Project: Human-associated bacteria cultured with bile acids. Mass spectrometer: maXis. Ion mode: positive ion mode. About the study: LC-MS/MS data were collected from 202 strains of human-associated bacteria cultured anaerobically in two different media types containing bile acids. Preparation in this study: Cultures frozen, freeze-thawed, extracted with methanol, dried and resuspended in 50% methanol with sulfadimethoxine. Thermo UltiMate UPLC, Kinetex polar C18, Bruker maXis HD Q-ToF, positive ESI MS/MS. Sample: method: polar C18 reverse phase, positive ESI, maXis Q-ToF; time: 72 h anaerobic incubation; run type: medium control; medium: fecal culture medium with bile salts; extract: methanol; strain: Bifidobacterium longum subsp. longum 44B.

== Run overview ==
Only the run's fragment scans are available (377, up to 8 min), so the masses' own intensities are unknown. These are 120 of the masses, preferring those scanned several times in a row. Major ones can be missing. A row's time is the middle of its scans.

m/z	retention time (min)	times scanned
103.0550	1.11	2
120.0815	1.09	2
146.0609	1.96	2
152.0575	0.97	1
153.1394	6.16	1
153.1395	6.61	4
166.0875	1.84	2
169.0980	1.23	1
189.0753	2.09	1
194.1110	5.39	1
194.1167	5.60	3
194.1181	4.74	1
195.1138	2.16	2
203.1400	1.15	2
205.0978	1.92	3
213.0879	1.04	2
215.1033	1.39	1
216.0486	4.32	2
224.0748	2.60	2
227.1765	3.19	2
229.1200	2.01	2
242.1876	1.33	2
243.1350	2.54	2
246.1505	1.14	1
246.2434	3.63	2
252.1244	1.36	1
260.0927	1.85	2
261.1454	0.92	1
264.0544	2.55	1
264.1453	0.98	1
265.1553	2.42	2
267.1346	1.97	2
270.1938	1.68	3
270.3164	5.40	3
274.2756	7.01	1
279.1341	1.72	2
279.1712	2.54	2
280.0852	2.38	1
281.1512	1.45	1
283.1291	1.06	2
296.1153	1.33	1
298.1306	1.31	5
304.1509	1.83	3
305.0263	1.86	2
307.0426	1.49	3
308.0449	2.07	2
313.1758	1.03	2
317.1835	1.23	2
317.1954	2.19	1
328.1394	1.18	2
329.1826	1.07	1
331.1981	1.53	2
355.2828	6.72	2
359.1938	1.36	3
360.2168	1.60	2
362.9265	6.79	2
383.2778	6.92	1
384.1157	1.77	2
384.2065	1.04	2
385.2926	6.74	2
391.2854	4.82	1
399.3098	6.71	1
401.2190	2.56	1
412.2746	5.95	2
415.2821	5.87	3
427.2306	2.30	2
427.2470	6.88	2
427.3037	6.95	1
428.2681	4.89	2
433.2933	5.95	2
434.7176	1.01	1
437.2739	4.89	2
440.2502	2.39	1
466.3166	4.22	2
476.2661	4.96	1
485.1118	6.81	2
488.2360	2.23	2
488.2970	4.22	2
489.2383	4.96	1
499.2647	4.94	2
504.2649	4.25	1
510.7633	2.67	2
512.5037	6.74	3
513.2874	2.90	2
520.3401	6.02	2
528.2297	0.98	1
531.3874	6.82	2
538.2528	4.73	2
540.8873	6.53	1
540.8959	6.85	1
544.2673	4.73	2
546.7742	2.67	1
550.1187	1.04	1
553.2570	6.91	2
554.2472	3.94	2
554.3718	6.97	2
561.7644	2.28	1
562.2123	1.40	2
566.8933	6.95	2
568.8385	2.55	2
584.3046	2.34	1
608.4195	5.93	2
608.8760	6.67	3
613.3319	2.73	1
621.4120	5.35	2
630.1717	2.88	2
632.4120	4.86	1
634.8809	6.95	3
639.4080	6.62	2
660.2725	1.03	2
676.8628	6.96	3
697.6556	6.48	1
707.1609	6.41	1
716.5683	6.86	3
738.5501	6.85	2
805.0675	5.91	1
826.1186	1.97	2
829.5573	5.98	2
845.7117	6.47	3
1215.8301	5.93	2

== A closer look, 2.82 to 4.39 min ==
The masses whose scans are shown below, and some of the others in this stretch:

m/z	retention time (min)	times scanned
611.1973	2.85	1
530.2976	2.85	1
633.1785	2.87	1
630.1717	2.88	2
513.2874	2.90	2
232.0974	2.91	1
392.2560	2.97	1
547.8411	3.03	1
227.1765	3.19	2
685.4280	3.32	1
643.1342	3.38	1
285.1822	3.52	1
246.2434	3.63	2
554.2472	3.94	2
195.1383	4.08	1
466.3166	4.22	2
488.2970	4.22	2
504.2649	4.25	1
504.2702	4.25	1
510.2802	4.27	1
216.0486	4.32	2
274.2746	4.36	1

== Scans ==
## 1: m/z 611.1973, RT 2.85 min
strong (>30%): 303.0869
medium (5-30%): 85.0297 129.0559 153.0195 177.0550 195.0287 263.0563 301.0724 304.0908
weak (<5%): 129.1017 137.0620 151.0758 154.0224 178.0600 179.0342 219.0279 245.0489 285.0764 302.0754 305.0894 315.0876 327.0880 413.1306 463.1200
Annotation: [M+H]+, C28H34O15, O1C(C)C(O)C(O)C(O)C1OCC1OC(Oc2cc(O)c3c(c2)OC(c2ccc(OC)c(O)c2)CC3=O)C(O)C(O)C1O, Hesperidin [level 2] Ambiguous: Neohesperidin (COc1ccc(C2CC(=O)c3c(O)cc(OC4OC(CO)C(O)C(O)C4OC4OC(C)C(O)C(O)C4O)cc3O2)cc1O) fits too. Compound class: Phenylpropanoids and polyketides / Flavonoids.
Annotated peaks:
  m/z 413.1306 C15H25O13+
  m/z 327.0880 C18H15O6+
  m/z 303.0869 C16H15O6+
  m/z 301.0724 C16H13O6+
  m/z 285.0764 C16H13O5+
  m/z 263.0563 C13H11O6+
  m/z 245.0489 C6H13O10+
  m/z 219.0279 C11H7O5+
  m/z 195.0287 C9H7O5+
  m/z 179.0342 C9H7O4+
  m/z 177.0550 C10H9O3+
  m/z 151.0758 C9H11O2+

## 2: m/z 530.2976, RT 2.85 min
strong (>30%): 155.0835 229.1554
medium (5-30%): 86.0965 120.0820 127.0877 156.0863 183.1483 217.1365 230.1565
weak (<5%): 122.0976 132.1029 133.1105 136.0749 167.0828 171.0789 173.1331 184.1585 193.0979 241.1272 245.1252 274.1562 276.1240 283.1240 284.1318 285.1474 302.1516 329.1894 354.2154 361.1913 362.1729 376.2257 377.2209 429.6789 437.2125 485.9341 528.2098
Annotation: Tentatively CCC(C)C(NC(=O)C1CCCN1C(=O)C(Cc1ccccc1)NC(=O)C1CCCN1C(=O)CN)C(=O)O or a related isomer (C27H39N5O6, [M+H]+). Estimated probability 0.52. Class: Polypeptides.
Annotated peaks:
  m/z 285.1474 C18H21O3+
  m/z 229.1554 C11H21N2O3+
  m/z 183.1483 C10H19N2O+
  m/z 86.0965 C5H12N+
Possible structures for C27H39N5O6 [M+H]+ (probability):
  CCC(C)C(NC(=O)C1CCCN1C(=O)C(Cc1ccccc1)NC(=O)C1CCCN1C(=O)CN)C(=O)O 0.24
  CC(C)CC(NC(=O)C1CCCN1C(=O)C(Cc1ccccc1)NC(=O)C1CCCN1C(=O)CN)C(=O)O 0.10
  something else 0.66

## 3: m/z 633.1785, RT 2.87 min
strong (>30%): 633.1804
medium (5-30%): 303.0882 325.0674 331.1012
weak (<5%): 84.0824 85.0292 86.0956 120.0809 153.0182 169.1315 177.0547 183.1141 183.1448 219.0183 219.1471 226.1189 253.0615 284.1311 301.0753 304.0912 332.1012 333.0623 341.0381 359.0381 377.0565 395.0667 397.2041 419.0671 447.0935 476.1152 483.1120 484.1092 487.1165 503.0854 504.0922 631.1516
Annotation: Appears at about the same time as scan 1, and together they fit one molecule, C28H34O15, as [M+H]+ there and [M+Na]+ here. Without that clue: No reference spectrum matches. Formula: undetermined. Small ions: 120.0809 C8H10N+, 86.0956 C5H12N+, 85.0292 C4H5O2+.

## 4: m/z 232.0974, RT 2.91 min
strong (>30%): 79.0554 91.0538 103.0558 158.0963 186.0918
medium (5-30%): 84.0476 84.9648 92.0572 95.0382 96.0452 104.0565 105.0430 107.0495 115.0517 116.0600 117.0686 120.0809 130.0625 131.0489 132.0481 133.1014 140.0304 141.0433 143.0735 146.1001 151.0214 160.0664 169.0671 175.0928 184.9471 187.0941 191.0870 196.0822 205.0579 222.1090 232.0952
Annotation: Ion C13H14NO3+, likely [M+H]+ of C13H13NO3; structure open. Estimated probability 0.78.
Annotated peaks:
  m/z 232.0952 precursor
  m/z 186.0918 C12H12NO+ (loss of CH2O2)
  m/z 158.0963 C11H12N+ (loss of C2H2O3)
  m/z 143.0735 C10H9N+•
  m/z 133.1014 C10H13+ (loss of C3HNO3)
  m/z 131.0489 C9H7O+
  m/z 120.0809 C8H10N+
  m/z 107.0495 C7H7O+
  m/z 96.0452 C5H6NO+
  m/z 91.0538 C7H7+

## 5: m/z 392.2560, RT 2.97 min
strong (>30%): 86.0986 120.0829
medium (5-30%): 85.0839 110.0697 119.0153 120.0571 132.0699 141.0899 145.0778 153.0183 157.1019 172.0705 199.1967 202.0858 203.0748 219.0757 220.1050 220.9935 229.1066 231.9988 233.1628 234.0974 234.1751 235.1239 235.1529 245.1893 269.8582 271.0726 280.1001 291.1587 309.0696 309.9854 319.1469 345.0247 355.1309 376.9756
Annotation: Ion C21H34N3O4+, likely [M+H]+ of C21H33N3O4; structure open. Some main peaks are unassigned, so the spectrum may be mixed.

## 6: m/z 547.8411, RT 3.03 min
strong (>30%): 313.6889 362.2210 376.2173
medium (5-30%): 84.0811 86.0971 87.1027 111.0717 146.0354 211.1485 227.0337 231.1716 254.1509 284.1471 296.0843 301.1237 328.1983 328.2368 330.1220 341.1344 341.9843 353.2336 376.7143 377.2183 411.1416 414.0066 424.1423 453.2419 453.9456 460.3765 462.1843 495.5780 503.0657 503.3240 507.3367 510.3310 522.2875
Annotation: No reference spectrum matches. Formula: undetermined. Small ions: 86.0971 C5H12N+, 84.0811 C5H10N+.

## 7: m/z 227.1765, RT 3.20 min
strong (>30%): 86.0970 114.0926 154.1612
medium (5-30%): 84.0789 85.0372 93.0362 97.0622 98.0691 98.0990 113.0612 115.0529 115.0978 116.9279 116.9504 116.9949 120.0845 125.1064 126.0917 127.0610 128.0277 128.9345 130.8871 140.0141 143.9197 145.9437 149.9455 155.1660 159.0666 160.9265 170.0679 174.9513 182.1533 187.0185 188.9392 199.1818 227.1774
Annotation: The ion is C12H23N2O2+. A better scan would help confirm this. Some main peaks are unassigned, so the spectrum may be mixed.

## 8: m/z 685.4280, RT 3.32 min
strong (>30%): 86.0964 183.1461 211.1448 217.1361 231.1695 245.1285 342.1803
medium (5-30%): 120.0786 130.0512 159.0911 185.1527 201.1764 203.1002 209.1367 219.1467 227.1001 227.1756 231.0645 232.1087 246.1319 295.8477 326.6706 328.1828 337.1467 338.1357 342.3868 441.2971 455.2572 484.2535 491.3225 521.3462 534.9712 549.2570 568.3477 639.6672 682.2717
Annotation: Best ion formula, uncertain: C36H57N6O7+. Estimated probability 0.69.
Annotated peaks:
  m/z 568.3477 C31H46N5O5+
  m/z 491.3225 C26H43N4O5+
  m/z 484.2535 C25H34N5O5+
  m/z 342.1803 C19H24N3O3+
  m/z 338.1357 C15H20N3O6+
  m/z 245.1285 C14H17N2O2+
  m/z 232.1087 C12H14N3O2+
  m/z 231.1695 C11H23N2O3+
  m/z 231.0645 C13H11O4+
  m/z 227.1756 C12H23N2O2+
  m/z 211.1448 C11H19N2O2+
  m/z 185.1527 C11H21O2+
  m/z 159.0911 C10H11N2+
  m/z 86.0964 C5H12N+
Possible structures for C36H56N6O7 [M+H]+ (probability):
  CCC(C)C(NC(=O)C(NC(=O)C1CCCN1C(=O)C(Cc1ccccc1)NC(=O)C1CCCN1)C(C)CC)C(=O)NC(C(=O)O)C(C)C 0.19
  CCC(C)C(N)C(=O)N1CCCC1C(=O)NC(Cc1ccccc1)C(=O)N1CCCC1C(=O)NC(CC(C)C)C(=O)NC(C(=O)O)C(C)C (in silico) 0.06
  something else 0.75

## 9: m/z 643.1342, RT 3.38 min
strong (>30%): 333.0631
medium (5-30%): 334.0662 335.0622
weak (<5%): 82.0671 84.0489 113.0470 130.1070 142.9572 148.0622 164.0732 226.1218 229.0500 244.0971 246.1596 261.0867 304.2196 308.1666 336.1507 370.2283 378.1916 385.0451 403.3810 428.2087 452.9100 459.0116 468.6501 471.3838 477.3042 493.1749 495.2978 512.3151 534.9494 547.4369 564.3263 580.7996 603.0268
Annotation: Best ion formula, uncertain: C24H28N8NaO8S2+. Estimated probability 0.79.

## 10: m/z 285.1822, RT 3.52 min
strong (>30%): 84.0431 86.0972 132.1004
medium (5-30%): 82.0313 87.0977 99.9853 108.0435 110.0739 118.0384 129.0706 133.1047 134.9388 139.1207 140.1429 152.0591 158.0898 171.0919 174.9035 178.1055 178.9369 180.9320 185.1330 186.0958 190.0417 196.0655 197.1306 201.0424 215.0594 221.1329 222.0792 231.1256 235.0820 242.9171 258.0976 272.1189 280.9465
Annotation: Best ion formula, uncertain: C14H25N2O4+. A better scan would help confirm this.

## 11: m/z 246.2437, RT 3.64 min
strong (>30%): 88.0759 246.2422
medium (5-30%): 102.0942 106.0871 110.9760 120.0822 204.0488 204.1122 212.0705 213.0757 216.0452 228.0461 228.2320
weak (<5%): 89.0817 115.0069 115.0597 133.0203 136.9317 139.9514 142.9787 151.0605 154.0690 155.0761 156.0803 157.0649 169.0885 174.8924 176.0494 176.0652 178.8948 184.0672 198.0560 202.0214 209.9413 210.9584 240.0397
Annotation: Best ion formula, uncertain: C14H32NO2+.

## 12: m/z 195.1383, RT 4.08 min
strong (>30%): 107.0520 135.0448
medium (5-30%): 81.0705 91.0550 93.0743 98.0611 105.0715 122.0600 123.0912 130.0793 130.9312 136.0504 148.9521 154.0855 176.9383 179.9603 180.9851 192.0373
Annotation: Ion C12H19O2+, likely [M+H]+ of C12H18O2; structure open. Some main peaks are unassigned, so the spectrum may be mixed.

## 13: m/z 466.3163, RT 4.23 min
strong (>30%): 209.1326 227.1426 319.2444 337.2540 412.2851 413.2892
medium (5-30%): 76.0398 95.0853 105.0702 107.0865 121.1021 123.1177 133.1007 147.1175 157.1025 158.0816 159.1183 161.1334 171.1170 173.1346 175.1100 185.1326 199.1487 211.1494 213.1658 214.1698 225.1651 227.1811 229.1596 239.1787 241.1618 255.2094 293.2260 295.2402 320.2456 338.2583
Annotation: [M+H]+ of C26H43NO6, probably glycocholic acid, CC(CCC(=O)NCC(=O)O)C1CCC2C3C(O)CC4CC(O)CCC4(C)C3CC(O)C12C. Estimated probability 0.88. Class: Steroids and steroid derivatives.
Annotated peaks:
  m/z 412.2851 C26H38NO3+ (loss of 3 H2O)
  m/z 337.2540 C24H33O+
  m/z 255.2094 C19H27+
  m/z 239.1787 C18H23+
  m/z 229.1596 C16H21O+
  m/z 227.1426 C16H19O+
  m/z 225.1651 C17H21+
  m/z 209.1326 C16H17+
  m/z 199.1487 C15H19+
  m/z 185.1326 C14H17+
  m/z 171.1170 C13H15+
  m/z 161.1334 C12H17+
  m/z 158.0816 C7H12NO3+
  m/z 147.1175 C11H15+
  m/z 133.1007 C10H13+
  m/z 123.1177 C9H15+
  m/z 121.1021 C9H13+
  m/z 105.0702 C8H9+
  m/z 95.0853 C7H11+
  m/z 76.0398 C2H6NO2+
Possible structures for C26H43NO6 [M+H]+ (probability):
  glycocholic acid, CC(CCC(=O)NCC(=O)O)C1CCC2C3C(O)CC4CC(O)CCC4(C)C3CC(O)C12C 0.88
  something else 0.12

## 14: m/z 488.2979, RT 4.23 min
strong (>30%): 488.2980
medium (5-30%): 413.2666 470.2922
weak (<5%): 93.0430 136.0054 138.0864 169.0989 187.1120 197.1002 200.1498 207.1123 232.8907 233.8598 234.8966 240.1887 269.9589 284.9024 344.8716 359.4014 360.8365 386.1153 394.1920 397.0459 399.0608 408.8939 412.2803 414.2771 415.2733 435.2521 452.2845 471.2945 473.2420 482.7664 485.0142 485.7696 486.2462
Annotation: Comes out with scan 13, and together they fit one molecule, C26H43NO6, as [M+H]+ there and [M+Na]+ here. That would make the ion C26H43NNaO6+.

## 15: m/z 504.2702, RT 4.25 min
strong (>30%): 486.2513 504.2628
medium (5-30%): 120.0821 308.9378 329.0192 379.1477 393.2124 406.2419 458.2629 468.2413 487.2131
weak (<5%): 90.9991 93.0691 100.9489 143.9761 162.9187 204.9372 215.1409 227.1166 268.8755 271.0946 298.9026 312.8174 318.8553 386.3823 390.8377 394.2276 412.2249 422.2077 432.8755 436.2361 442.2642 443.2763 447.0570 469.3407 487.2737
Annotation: Elutes with scan 13, and together they fit one molecule, C26H43NO6, as [M+H]+ there and [M+K]+ here. Going by this scan only: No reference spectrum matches. Formula: undetermined. Precursor loses CH2O2 to 458.2629. Small ions: 93.0691 C7H9+.

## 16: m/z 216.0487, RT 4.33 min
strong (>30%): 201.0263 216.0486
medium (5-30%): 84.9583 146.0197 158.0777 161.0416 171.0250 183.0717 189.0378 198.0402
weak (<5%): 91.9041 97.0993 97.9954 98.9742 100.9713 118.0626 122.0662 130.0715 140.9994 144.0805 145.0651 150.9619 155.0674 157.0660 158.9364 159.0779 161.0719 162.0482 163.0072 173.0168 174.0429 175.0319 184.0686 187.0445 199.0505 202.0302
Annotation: The ion is C12H10NOS+. A better scan would help confirm this.

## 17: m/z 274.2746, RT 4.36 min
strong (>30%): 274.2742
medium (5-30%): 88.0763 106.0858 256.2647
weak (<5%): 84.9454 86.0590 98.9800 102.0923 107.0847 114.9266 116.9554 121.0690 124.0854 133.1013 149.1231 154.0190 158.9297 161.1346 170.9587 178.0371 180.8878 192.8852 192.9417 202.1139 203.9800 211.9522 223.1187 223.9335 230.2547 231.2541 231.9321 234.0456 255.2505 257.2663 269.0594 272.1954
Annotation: The ion is C16H36NO2+. Estimated probability 0.99.
Annotated peaks:
  m/z 274.2742 precursor
  m/z 256.2647 C16H34NO+ (loss of H2O)
  m/z 107.0847 C8H11+
  m/z 106.0858 C4H12NO2+
  m/z 88.0763 C4H10NO+
  m/z 86.0590 C4H8NO+

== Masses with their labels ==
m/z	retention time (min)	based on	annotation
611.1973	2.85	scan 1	putatively Hesperidin or an isomer, C28H34O15 [M+H]+
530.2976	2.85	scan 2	tentatively CCC(C)C(NC(=O)C1CCCN1C(=O)C(Cc1ccccc1)NC(=O)C1CCCN1C(=O)CN)C(=O)O or an isomer, C27H39N5O6 [M+H]+
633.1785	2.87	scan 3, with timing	probably [M+Na]+ of the molecule that gives 611.1973 (putatively Hesperidin or an isomer)
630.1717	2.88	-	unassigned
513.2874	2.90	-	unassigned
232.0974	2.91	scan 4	probably C13H13NO3 [M+H]+
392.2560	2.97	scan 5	probably C21H33N3O4 [M+H]+ (the spectrum may be mixed)
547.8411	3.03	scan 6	unassigned
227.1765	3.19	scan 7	probably C12H23N2O2+ (the spectrum may be mixed)
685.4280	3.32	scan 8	tentatively C36H57N6O7+
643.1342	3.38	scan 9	tentatively C24H28N8NaO8S2+
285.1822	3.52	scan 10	tentatively C14H25N2O4+
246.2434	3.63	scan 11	tentatively C14H32NO2+
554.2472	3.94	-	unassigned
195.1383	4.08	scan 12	probably C12H18O2 [M+H]+ (the spectrum may be mixed)
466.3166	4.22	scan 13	likely glycocholic acid, C26H43NO6 [M+H]+
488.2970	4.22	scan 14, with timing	probably [M+Na]+ of the molecule that gives 466.3166 (likely glycocholic acid)
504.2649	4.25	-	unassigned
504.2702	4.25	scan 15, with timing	probably [M+K]+ of the molecule that gives 466.3166 (likely glycocholic acid)
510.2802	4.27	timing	probably [M+2Na-H]+ of the molecule that gives 466.3166 (likely glycocholic acid)
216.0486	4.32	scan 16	probably C12H10NOS+
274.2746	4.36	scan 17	C16H36NO2+

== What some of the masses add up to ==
- At 2.85 min, 2 masses probably come from one molecule, putatively Hesperidin or an isomer (C28H34O15): 611.1973 [M+H]+ and 633.1785 [M+Na]+.
- At 4.22 min, 4 masses probably come from one molecule, likely glycocholic acid (C26H43NO6): 466.3166 [M+H]+, 488.2970 [M+Na]+, 504.2702 [M+K]+ and 510.2802 [M+2Na-H]+.